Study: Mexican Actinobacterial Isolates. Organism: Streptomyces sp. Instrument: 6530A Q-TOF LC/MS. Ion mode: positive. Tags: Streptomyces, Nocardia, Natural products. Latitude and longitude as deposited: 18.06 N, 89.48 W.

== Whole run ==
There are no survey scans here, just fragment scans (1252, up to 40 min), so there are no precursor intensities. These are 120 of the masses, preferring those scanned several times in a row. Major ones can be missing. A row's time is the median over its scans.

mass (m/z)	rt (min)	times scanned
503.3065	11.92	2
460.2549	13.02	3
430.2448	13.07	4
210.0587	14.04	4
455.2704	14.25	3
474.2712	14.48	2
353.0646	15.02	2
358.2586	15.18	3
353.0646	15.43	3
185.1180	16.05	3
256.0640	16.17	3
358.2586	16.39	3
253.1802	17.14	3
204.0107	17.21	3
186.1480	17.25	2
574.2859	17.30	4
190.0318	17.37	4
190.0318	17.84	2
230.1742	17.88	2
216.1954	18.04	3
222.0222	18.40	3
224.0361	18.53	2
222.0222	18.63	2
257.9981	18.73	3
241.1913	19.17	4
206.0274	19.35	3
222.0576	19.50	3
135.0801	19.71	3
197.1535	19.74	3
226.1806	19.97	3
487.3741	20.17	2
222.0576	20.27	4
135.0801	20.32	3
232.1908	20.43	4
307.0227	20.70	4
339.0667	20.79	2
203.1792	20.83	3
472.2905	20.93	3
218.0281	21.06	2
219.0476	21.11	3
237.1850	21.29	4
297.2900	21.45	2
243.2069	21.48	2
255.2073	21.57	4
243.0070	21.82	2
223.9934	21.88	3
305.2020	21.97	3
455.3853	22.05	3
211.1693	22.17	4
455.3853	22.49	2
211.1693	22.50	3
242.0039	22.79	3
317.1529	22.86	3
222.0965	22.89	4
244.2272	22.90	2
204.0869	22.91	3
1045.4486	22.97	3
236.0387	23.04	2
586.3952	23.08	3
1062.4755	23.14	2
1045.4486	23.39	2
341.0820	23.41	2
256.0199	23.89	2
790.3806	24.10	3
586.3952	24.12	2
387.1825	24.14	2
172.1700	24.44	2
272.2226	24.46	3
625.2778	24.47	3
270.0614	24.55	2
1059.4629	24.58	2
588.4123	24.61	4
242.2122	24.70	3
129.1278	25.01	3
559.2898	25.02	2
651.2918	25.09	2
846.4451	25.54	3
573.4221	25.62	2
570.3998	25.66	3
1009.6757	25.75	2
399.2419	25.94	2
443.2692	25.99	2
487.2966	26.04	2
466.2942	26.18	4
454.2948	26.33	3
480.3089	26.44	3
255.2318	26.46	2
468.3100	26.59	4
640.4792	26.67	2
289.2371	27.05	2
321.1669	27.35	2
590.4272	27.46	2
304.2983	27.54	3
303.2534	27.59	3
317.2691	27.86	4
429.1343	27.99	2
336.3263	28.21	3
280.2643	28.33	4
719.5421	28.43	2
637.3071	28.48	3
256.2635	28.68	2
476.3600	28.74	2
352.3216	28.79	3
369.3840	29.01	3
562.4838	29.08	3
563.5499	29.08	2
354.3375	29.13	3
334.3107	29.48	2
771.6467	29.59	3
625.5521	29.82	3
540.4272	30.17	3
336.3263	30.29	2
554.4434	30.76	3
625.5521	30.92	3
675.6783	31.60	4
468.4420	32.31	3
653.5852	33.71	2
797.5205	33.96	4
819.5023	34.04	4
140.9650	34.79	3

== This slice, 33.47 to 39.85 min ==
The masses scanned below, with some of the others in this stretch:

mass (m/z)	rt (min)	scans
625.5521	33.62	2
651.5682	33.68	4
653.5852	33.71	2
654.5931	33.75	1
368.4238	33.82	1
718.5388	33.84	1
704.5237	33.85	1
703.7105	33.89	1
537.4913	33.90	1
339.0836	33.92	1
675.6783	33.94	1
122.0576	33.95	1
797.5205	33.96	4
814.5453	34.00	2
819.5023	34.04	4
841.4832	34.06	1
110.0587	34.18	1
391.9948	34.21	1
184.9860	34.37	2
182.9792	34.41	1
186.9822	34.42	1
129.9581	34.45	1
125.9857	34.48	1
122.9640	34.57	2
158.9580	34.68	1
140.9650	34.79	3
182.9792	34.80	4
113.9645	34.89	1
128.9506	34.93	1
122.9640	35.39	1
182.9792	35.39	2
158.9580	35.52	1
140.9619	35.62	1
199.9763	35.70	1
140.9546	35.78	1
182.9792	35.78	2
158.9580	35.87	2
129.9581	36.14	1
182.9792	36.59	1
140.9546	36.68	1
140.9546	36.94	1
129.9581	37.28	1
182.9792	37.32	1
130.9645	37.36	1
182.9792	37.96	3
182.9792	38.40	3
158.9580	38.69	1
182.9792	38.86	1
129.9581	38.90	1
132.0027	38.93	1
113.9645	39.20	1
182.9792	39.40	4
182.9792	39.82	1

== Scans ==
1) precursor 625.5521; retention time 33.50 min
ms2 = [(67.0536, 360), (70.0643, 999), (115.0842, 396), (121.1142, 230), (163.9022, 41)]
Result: Best ion formula, uncertain: C37H73N2O5+.
Annotated peaks:
- m/z 67.0536 C5H7+
- m/z 70.0643 C4H8N+
Chance of each structure for C37H72N2O5 [M+H]+:
- Ornithine-containing lipid, CC(C)CCCCCCCCCCCC(=O)OC(CCCCCCCCCCCC(C)C)CC(=O)NC(CCCN)C(=O)O (0.28)
- CCCCCCCCCCCCCCCC(=O)OC(CCCCCCCCCCCCC)CC(=O)NC(CCCN)C(=O)O (0.15)
- 5-amino-2-(7-docosanoyloxydecanoylamino)pentanoic acid, CCCCCCCCCCCCCCCCCCCCCC(=O)OC(CCC)CCCCCC(=O)NC(CCCN)C(=O)O (0.04)
- 5-amino-2-(9-decanoyloxydocosanoylamino)pentanoic acid, CCCCCCCCCCCCCC(CCCCCCCC(=O)NC(CCCN)C(=O)O)OC(=O)CCCCCCCCC (0.04)
- 5-amino-2-(9-undecanoyloxyhenicosanoylamino)pentanoic acid, CCCCCCCCCCCCC(CCCCCCCC(=O)NC(CCCN)C(=O)O)OC(=O)CCCCCCCCCC (0.04)
- none of these (0.45)

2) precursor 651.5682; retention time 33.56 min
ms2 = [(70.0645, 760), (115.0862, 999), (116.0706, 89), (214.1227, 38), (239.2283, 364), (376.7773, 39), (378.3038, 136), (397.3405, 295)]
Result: C39H75N2O5+; most likely C39H74N2O5 as [M+H]+. No structure assigned.
Annotated peaks:
- m/z 70.0645 C4H8N+
- m/z 115.0862 C5H11N2O+
- m/z 116.0706 C5H10NO2+
- m/z 378.3038 C23H40NO3+
- m/z 397.3405 C23H45N2O3+
Chance of each structure for C39H74N2O5 [M+H]+:
- CCCCCCC=CCCCCCCCC(=O)OC(CCCCCCCCC)CCCCCCCC(=O)NC(CCCN)C(=O)O (0.15)
- CCCCCCCCC=CCCCC(CCCCCCCC(=O)NC(CCCN)C(=O)O)OC(=O)CCCCCCCCCCC (0.04)
- none of these (0.81)

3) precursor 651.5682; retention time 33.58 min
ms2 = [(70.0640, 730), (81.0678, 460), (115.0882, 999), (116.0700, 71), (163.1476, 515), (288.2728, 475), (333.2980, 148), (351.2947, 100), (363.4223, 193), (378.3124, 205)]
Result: C39H75N2O5+; most likely C39H74N2O5 as [M+H]+. No structure assigned. This scan alone may not settle the call.
Annotated peaks:
- m/z 70.0640 C4H8N+
- m/z 81.0678 C6H9+
- m/z 115.0882 C5H11N2O+
- m/z 116.0700 C5H10NO2+
- m/z 163.1476 C12H19+
- m/z 333.2980 C19H41O4+
Chance of each structure for C39H74N2O5 [M+H]+:
- CCCCCCC=CCCCCCCCC(=O)OC(CCCCCCCCC)CCCCCCCC(=O)NC(CCCN)C(=O)O (0.12)
- CCCCCCCCC=CCCCC(CCCCCCCC(=O)NC(CCCN)C(=O)O)OC(=O)CCCCCCCCCCC (0.03)
- none of these (0.85)

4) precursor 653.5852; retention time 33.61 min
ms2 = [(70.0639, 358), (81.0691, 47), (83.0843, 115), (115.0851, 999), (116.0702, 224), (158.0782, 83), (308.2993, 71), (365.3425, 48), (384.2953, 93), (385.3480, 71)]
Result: C39H77N2O5+; most likely C39H76N2O5 as [M+H]+. No structure assigned.
Annotated peaks:
- m/z 70.0639 C4H8N+
- m/z 81.0691 C6H9+
- m/z 83.0843 C6H11+
- m/z 115.0851 C5H11N2O+
- m/z 116.0702 C5H10NO2+
- m/z 365.3425 C24H45O2+
Chance of each structure for C39H76N2O5 [M+H]+:
- CCCCCCCCCCCCCCCCC(=O)OC(CCCCCCCC)CCCCCCCC(=O)NC(CCCN)C(=O)O (0.10)
- CC(C)CCCCCCCCCCCCCC(=O)OC(CCCCCCCCCCCC(C)C)CC(=O)NC(CCCN)C(=O)O (in silico) (0.06)
- CCCCCCCCCCCCCCCCC(=O)OC(CCCCCCCCCCCCCC)CC(=O)NC(CCCN)C(=O)O (0.05)
- none of these (0.79)

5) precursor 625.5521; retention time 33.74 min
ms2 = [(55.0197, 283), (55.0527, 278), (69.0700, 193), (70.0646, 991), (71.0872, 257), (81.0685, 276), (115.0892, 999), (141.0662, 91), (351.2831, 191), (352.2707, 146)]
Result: Best ion formula, uncertain: C37H73N2O5+.
Annotated peaks:
- m/z 55.0527 C4H7+
- m/z 69.0700 C5H9+
- m/z 70.0646 C4H8N+
- m/z 71.0872 C5H11+
- m/z 81.0685 C6H9+
- m/z 141.0662 C6H9N2O2+
- m/z 351.2831 C17H39N2O5+

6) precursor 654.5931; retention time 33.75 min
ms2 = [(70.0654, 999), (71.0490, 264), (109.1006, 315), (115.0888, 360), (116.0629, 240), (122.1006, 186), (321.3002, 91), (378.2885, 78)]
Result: Best ion formula, uncertain: C39H77N2O5+. The selected precursor is its M+1 isotope peak.

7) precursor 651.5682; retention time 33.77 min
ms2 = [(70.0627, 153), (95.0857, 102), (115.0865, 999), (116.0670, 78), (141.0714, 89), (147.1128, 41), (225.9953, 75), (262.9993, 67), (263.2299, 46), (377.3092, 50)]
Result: [M+H]+ of C39H74N2O5; a weak lead is CCCCCCCCC=CCCCCCCCCCCCC(=O)OC(CCCCC)CCCCCC(=O)NC(CCCN)C(=O)O or something close to it.
Annotated peaks:
- m/z 95.0857 C7H11+
- m/z 115.0865 C5H11N2O+
- m/z 141.0714 C11H9+
- m/z 147.1128 C6H15N2O2+
- m/z 263.2299 C13H31N2O3+

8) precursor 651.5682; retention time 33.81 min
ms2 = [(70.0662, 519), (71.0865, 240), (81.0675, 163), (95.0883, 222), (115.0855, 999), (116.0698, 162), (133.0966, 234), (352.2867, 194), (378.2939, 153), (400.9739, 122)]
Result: Best ion formula, uncertain: C39H75N2O5+.
Annotated peaks:
- m/z 70.0662 C4H8N+
- m/z 71.0865 C5H11+
- m/z 115.0855 C5H11N2O+
- m/z 116.0698 C5H10NO2+
- m/z 133.0966 C5H13N2O2+
Chance of each structure for C39H74N2O5 [M+H]+:
- CCCCCCCCC=CCCCC(CCCCCCCC(=O)NC(CCCN)C(=O)O)OC(=O)CCCCCCCCCCC (0.06)
- CCCCCCCCCCC=CCCCCCCCCCCCC(=O)OC(CCC)CCCCCC(=O)NC(CCCN)C(=O)O (0.04)
- CCCCCCCCC=CCCCCCCCCCC(=O)OC(CCCCCC)CCCCCCC(=O)NC(CCCN)C(=O)O (0.04)
- CCCCCCCCCCC=CCCCC(CCCCCCCC(=O)NC(CCCN)C(=O)O)OC(=O)CCCCCCCCC (0.04)
- none of these (0.82)

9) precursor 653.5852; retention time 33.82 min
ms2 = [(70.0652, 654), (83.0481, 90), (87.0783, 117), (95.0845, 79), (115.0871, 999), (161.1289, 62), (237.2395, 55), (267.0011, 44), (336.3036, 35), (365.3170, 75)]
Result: C39H77N2O5+; most likely C39H76N2O5 as [M+H]+. No structure assigned.
Annotated peaks:
- m/z 70.0652 C4H8N+
- m/z 83.0481 C5H7O+
- m/z 95.0845 C7H11+
- m/z 115.0871 C5H11N2O+
- m/z 161.1289 C7H17N2O2+
- m/z 365.3170 C22H41N2O2+
Chance of each structure for C39H76N2O5 [M+H]+:
- CCCCCCCCCCCCCCCCC(=O)OC(CCCCCCCC)CCCCCCCC(=O)NC(CCCN)C(=O)O (0.10)
- CC(C)CCCCCCCCCCCCCC(=O)OC(CCCCCCCCCCCC(C)C)CC(=O)NC(CCCN)C(=O)O (in silico) (0.06)
- CCCCCCCCCCCCCCCCC(=O)OC(CCCCCCCCCCCCCC)CC(=O)NC(CCCN)C(=O)O (0.05)
- none of these (0.79)

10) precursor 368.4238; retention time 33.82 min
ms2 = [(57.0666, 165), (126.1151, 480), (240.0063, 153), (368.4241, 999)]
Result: Best ion formula, uncertain: C25H54N+.

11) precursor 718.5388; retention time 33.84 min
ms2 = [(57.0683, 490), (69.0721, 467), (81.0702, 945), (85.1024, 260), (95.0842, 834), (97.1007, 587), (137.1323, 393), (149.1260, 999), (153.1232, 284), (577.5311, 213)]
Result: Ion formula C39H77NO8P+; adduct and structure open.
Annotated peaks:
- m/z 57.0683 C4H9+
- m/z 81.0702 C6H9+
- m/z 85.1024 C6H13+
- m/z 95.0842 C7H11+
- m/z 97.1007 C7H13+
- m/z 137.1323 C10H17+
- m/z 577.5311 C34H74O4P+ (C5H3NO4 lost)

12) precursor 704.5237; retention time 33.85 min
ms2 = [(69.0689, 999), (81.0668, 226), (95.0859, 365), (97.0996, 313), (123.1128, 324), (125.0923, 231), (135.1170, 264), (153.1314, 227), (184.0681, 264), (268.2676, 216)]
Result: C38H75NO8P+; most likely C38H71O8P as [M+NH4]+. No structure assigned.
Annotated peaks:
- m/z 69.0689 C5H9+
- m/z 95.0859 C7H11+
- m/z 97.0996 C7H13+
- m/z 135.1170 C10H15+

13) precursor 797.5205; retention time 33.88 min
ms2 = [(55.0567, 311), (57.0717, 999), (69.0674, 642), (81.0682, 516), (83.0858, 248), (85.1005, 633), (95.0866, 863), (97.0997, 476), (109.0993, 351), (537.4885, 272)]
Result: Ion formula C40H78O13P+; adduct and structure open.
Annotated peaks:
- m/z 81.0682 C6H9+
- m/z 83.0858 C6H11+
- m/z 85.1005 C6H13+
- m/z 95.0866 C7H11+
- m/z 97.0997 C7H13+
- m/z 109.0993 C8H13+
- m/z 537.4885 C34H65O4+

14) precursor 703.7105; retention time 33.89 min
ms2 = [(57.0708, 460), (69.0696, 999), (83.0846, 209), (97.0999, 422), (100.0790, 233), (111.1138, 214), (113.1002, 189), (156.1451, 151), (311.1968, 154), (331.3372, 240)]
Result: Small ions: 97.0999 C7H13+, 83.0846 C6H11+, 69.0696 C5H9+, 57.0708 C4H9+. Formula candidates: C46H91N2O2+ 0.45.

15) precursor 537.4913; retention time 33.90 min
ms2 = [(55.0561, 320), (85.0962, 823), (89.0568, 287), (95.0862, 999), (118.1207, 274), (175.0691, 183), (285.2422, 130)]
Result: Small ions: 118.1207 C6H16NO+, 95.0862 C7H11+.

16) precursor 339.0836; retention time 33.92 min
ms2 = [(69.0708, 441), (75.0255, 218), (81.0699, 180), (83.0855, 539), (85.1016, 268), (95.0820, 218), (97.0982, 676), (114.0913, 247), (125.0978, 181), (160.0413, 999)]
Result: Small ions: 125.0978 C8H13O+, 85.1016 C6H13+, 83.0855 C6H11+, 69.0708 C5H9+.

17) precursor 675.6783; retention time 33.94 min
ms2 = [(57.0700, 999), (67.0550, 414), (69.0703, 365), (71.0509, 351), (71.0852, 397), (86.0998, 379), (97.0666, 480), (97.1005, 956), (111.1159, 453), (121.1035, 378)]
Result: Ion formula C44H87N2O2+; adduct and structure open.
Annotated peaks:
- m/z 57.0700 C4H9+
- m/z 67.0550 C5H7+
- m/z 69.0703 C5H9+
- m/z 71.0509 C4H7O+
- m/z 71.0852 C5H11+
- m/z 97.1005 C7H13+
- m/z 111.1159 C8H15+

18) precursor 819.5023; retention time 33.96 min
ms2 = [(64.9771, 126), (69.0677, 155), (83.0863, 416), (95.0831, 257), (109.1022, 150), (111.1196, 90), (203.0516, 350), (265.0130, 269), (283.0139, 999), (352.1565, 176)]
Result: Best ion formula, uncertain: C40H77NaO13P+. This ion alone may not settle the call.
Annotated peaks:
- m/z 83.0863 C6H11+
- m/z 109.1022 C8H13+
- m/z 203.0516 C6H12NaO6+

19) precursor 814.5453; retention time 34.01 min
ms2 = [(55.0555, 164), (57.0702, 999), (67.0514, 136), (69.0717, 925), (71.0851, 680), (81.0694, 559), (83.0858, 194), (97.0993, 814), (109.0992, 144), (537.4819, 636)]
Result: phosphatidylinositol; PI 31:0; C40H77O13P; [M+NH4]+. Sum composition; the individual chains are not resolved.
Annotated peaks:
- m/z 55.0555 C4H7+
- m/z 57.0702 C4H9+
- m/z 71.0851 C5H11+
- m/z 81.0694 C6H9+
- m/z 83.0858 C6H11+
- m/z 97.0993 C7H13+
- m/z 109.0992 C8H13+

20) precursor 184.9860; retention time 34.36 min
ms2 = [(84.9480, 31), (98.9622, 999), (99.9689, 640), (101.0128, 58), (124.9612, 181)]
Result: Likely inorganic or metal-containing ion. This scan alone may not settle the call.

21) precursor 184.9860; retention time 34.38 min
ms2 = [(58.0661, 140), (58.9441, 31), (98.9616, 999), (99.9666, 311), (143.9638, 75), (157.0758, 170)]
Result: Likely inorganic or metal-containing ion.

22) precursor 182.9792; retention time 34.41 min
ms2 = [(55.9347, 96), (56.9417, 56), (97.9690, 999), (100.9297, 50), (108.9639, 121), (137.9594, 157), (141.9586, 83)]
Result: Likely inorganic or metal-containing ion.

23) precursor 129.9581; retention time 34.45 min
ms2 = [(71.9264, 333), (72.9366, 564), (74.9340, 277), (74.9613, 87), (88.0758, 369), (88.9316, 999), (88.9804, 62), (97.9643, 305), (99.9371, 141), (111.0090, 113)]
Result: Likely iron adduct ion: FeH2N4O+.

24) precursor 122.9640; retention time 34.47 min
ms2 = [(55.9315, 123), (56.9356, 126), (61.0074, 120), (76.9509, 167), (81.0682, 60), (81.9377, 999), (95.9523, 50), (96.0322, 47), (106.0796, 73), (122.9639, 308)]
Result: Likely inorganic or metal-containing ion.

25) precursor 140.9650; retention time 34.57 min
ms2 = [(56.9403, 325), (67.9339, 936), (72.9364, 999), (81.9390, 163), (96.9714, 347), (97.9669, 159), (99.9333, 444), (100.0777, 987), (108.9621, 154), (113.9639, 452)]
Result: Likely inorganic or metal-containing ion.

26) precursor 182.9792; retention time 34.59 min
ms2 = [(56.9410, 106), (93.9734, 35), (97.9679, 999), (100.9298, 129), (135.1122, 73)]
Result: Likely inorganic or metal-containing ion.

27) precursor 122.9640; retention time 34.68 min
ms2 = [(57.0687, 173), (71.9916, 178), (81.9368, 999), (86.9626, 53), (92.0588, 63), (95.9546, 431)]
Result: Likely inorganic or metal-containing ion. This scan alone may not settle the call.

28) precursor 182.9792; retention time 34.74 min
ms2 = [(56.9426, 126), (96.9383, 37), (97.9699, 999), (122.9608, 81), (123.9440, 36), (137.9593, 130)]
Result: Likely inorganic or metal-containing ion.

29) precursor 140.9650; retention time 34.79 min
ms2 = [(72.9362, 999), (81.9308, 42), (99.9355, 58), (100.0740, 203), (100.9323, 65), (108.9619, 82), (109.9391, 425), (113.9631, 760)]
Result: Likely inorganic or metal-containing ion.

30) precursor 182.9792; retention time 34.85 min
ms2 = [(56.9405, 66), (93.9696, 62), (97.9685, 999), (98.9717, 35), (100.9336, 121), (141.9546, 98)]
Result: Likely inorganic or metal-containing ion.

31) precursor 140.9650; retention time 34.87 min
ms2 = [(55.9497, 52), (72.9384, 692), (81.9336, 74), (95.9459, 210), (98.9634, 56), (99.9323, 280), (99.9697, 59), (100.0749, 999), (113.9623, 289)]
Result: Likely inorganic or metal-containing ion.

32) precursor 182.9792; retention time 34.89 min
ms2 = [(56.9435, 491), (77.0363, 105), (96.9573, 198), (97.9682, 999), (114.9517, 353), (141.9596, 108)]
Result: Likely inorganic or metal-containing ion.

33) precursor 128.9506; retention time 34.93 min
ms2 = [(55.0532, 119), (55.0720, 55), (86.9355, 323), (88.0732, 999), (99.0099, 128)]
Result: Best ion formula, uncertain: C2H3Cl2O2+. Some main peaks are unassigned, so the spectrum may be mixed.

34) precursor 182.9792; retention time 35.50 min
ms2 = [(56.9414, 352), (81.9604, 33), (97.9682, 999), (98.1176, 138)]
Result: Likely inorganic or metal-containing ion. This scan alone may not settle the call.

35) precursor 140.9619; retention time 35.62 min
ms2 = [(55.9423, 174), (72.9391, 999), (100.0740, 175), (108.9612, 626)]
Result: Likely inorganic or metal-containing ion. This scan alone may not settle the call.

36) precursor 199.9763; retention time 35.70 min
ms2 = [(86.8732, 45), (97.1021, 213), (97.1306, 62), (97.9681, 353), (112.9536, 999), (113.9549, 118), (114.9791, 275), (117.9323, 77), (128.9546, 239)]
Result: Formula candidates: C3H7NO5PS+ 0.16.

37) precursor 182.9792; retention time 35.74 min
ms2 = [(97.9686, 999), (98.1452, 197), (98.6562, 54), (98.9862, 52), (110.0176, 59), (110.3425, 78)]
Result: Likely inorganic or metal-containing ion. This scan alone may not settle the call.

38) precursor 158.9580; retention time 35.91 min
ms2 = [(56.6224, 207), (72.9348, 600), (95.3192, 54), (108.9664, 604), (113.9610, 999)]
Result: Likely inorganic or metal-containing ion. This scan alone may not settle the call.

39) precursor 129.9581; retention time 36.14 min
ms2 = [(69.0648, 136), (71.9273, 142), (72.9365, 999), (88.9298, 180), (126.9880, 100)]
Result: Likely iron adduct ion: FeH2N4O+. This scan alone may not settle the call.

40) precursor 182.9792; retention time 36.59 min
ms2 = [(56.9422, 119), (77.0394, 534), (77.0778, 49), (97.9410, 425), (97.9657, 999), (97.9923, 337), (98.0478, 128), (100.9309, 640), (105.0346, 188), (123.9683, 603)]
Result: Likely inorganic or metal-containing ion. This scan alone may not settle the call.

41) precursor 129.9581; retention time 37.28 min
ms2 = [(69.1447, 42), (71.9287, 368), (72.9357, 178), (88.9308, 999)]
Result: Likely iron adduct ion: FeH2N4O+.

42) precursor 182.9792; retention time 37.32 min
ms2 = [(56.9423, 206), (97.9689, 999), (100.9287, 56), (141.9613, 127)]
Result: Likely inorganic or metal-containing ion.

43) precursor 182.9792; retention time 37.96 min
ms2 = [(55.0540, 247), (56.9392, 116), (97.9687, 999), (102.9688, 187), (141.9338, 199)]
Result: Likely inorganic or metal-containing ion. This scan alone may not settle the call.

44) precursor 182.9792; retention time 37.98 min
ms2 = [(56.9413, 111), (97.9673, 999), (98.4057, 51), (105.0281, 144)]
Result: Likely inorganic or metal-containing ion. This scan alone may not settle the call.

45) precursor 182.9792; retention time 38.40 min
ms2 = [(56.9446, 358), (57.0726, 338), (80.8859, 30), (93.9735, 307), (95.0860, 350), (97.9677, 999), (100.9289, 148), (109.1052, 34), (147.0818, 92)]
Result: Likely inorganic or metal-containing ion.

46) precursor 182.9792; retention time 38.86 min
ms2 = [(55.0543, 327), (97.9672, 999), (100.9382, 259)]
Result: Likely inorganic or metal-containing ion. This scan alone may not settle the call.

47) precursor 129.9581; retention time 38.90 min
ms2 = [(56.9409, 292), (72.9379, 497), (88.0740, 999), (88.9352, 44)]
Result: Likely inorganic or metal-containing ion. This scan alone may not settle the call.

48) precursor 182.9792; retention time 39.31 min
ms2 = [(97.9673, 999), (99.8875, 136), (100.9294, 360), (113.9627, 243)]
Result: Likely inorganic or metal-containing ion. This scan alone may not settle the call.

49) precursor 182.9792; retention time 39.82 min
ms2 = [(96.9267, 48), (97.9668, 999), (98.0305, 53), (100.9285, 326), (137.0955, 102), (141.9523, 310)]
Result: Likely inorganic or metal-containing ion. This scan alone may not settle the call.

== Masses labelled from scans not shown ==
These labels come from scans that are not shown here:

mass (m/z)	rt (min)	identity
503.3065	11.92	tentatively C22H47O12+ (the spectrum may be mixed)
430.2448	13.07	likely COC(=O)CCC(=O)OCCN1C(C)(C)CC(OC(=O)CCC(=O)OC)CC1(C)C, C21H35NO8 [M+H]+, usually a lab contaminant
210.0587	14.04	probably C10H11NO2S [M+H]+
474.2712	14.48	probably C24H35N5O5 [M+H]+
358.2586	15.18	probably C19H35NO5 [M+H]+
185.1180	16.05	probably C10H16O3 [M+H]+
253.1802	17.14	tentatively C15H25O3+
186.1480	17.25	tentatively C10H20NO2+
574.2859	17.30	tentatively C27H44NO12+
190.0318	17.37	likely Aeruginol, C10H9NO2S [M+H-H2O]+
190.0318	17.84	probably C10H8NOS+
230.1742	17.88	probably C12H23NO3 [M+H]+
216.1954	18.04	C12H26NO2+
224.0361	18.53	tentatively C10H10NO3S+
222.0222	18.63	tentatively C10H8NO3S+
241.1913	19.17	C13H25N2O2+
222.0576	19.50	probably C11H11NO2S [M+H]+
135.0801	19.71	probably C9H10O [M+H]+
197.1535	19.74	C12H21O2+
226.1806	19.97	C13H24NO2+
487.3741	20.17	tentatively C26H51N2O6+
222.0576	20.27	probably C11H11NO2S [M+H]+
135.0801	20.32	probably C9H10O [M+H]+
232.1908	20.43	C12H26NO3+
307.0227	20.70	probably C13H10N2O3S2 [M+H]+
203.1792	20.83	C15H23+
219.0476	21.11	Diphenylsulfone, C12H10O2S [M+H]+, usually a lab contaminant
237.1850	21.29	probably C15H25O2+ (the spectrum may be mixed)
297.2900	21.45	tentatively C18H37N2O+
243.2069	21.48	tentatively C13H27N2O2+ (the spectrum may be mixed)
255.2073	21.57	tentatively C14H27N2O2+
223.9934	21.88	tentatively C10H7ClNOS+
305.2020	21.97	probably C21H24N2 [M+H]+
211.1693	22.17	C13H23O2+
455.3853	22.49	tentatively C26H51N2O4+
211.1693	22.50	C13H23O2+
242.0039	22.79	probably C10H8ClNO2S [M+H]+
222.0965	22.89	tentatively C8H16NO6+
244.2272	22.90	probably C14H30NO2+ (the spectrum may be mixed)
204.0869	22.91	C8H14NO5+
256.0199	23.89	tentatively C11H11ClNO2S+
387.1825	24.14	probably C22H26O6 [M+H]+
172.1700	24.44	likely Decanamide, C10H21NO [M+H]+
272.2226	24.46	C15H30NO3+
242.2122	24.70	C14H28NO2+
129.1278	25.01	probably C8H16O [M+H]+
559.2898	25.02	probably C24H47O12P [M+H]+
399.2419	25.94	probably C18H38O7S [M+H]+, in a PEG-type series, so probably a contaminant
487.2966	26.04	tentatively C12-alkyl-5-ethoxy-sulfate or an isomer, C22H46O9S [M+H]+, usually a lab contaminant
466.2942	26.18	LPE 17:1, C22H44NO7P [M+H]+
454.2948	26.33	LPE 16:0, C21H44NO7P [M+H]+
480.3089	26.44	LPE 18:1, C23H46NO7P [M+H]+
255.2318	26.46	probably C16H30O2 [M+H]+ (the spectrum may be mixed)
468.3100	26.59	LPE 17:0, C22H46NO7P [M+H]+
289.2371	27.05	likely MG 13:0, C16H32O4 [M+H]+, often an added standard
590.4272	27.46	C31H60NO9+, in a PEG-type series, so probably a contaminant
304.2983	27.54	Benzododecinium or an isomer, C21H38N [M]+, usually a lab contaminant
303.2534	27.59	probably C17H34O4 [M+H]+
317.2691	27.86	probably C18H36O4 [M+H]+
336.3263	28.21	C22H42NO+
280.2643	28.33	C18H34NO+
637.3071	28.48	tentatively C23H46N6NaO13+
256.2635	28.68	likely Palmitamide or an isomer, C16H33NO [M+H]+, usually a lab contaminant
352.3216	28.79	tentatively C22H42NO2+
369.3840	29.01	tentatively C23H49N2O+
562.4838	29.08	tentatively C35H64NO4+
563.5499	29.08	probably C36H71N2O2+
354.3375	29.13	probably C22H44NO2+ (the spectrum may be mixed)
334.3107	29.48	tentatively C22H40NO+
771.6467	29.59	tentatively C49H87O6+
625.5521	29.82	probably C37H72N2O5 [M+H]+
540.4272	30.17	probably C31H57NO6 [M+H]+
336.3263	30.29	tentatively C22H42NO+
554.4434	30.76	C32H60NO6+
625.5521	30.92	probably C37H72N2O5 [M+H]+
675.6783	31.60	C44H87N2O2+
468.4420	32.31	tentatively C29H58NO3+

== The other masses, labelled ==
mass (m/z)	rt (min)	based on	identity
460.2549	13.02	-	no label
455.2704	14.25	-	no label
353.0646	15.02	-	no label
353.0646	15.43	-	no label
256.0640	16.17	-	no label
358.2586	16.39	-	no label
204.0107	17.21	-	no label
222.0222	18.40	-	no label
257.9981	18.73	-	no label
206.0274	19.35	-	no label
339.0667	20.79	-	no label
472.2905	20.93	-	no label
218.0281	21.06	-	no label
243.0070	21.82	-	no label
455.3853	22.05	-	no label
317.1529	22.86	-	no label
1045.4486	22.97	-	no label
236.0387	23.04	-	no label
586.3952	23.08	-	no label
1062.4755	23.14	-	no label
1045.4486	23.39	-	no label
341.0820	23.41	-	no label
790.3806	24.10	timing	probably [2M+NH4]+ of the molecule that gives 387.1825 (C22H26O6)
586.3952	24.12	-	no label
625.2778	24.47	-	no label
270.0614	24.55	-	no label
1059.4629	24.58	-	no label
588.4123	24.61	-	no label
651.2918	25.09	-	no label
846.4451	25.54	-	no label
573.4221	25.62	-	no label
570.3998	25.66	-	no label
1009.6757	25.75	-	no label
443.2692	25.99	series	probably a PEG-type polymer or detergent, one of a series with steps of C2H4O
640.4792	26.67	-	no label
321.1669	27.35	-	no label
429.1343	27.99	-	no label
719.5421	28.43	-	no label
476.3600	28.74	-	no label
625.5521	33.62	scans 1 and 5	tentatively C37H73N2O5+
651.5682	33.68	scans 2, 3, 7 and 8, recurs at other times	tentatively CCCCCCCCC=CCCCCCCCCCCCC(=O)OC(CCCCC)CCCCCC(=O)NC(CCCN)C(=O)O or an isomer, C39H74N2O5 [M+H]+ (perhaps background, or a peak's tail)
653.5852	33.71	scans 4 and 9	probably C39H76N2O5 [M+H]+
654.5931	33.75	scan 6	perhaps an isotope peak of C39H77N2O5+
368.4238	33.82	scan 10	tentatively C25H54N+
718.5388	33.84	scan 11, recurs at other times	C39H77NO8P+ (perhaps background, or a peak's tail)
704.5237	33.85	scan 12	probably C38H71O8P [M+NH4]+
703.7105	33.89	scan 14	no label
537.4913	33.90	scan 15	no label
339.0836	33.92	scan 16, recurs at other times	no label (perhaps background, or a peak's tail)
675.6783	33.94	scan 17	C44H87N2O2+
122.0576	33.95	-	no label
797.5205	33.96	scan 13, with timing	probably [M+H]+ of the molecule that gives 814.5453 (PI 31:0)
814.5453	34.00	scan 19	PI 31:0, C40H77O13P [M+NH4]+
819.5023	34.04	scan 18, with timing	probably [M+Na]+ of the molecule that gives 814.5453 (PI 31:0)
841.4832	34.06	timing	probably [M+2Na-H]+ of the molecule that gives 814.5453 (PI 31:0)
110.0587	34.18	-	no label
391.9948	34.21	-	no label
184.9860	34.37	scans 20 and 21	probably an inorganic or metal-containing ion
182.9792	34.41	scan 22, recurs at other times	probably an inorganic or metal-containing ion (perhaps background, or a peak's tail)
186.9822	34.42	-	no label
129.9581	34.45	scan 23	probably an iron adduct ion
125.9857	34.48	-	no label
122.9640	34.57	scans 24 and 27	probably an inorganic or metal-containing ion
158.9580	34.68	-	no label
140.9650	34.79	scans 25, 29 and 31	probably an inorganic or metal-containing ion
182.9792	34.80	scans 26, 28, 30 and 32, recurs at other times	probably an inorganic or metal-containing ion (perhaps background, or a peak's tail)
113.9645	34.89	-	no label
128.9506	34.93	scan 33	tentatively C2H3Cl2O2+ (the spectrum may be mixed)
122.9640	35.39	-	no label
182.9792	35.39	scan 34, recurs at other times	probably an inorganic or metal-containing ion (perhaps background, or a peak's tail)
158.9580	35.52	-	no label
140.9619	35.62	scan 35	probably an inorganic or metal-containing ion
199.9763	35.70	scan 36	no label
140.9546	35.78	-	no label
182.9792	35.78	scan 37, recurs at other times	probably an inorganic or metal-containing ion (perhaps background, or a peak's tail)
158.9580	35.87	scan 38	probably an inorganic or metal-containing ion
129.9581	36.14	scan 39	probably an iron adduct ion
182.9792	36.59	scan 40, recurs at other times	probably an inorganic or metal-containing ion (perhaps background, or a peak's tail)
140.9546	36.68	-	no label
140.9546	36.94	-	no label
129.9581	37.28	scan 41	probably an iron adduct ion
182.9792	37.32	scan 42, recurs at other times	probably an inorganic or metal-containing ion (perhaps background, or a peak's tail)
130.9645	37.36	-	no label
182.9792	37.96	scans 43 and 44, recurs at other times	probably an inorganic or metal-containing ion (perhaps background, or a peak's tail)
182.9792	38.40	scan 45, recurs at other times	probably an inorganic or metal-containing ion (perhaps background, or a peak's tail)
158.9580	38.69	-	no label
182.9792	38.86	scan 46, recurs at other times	probably an inorganic or metal-containing ion (perhaps background, or a peak's tail)
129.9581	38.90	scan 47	probably an inorganic or metal-containing ion
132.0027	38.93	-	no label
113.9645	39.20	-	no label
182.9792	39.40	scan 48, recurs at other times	probably an inorganic or metal-containing ion (perhaps background, or a peak's tail)
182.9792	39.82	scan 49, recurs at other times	probably an inorganic or metal-containing ion (perhaps background, or a peak's tail)

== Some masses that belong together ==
- At 24.14 min, 2 masses probably come from one molecule, C22H26O6: 387.1825 [M+H]+ and 790.3806 [2M+NH4]+.
- At 34.00 min, 4 masses probably come from one molecule, PI 31:0 (C40H77O13P): 814.5453 [M+NH4]+, 797.5205 [M+H]+, 819.5023 [M+Na]+ and 841.4832 [M+2Na-H]+.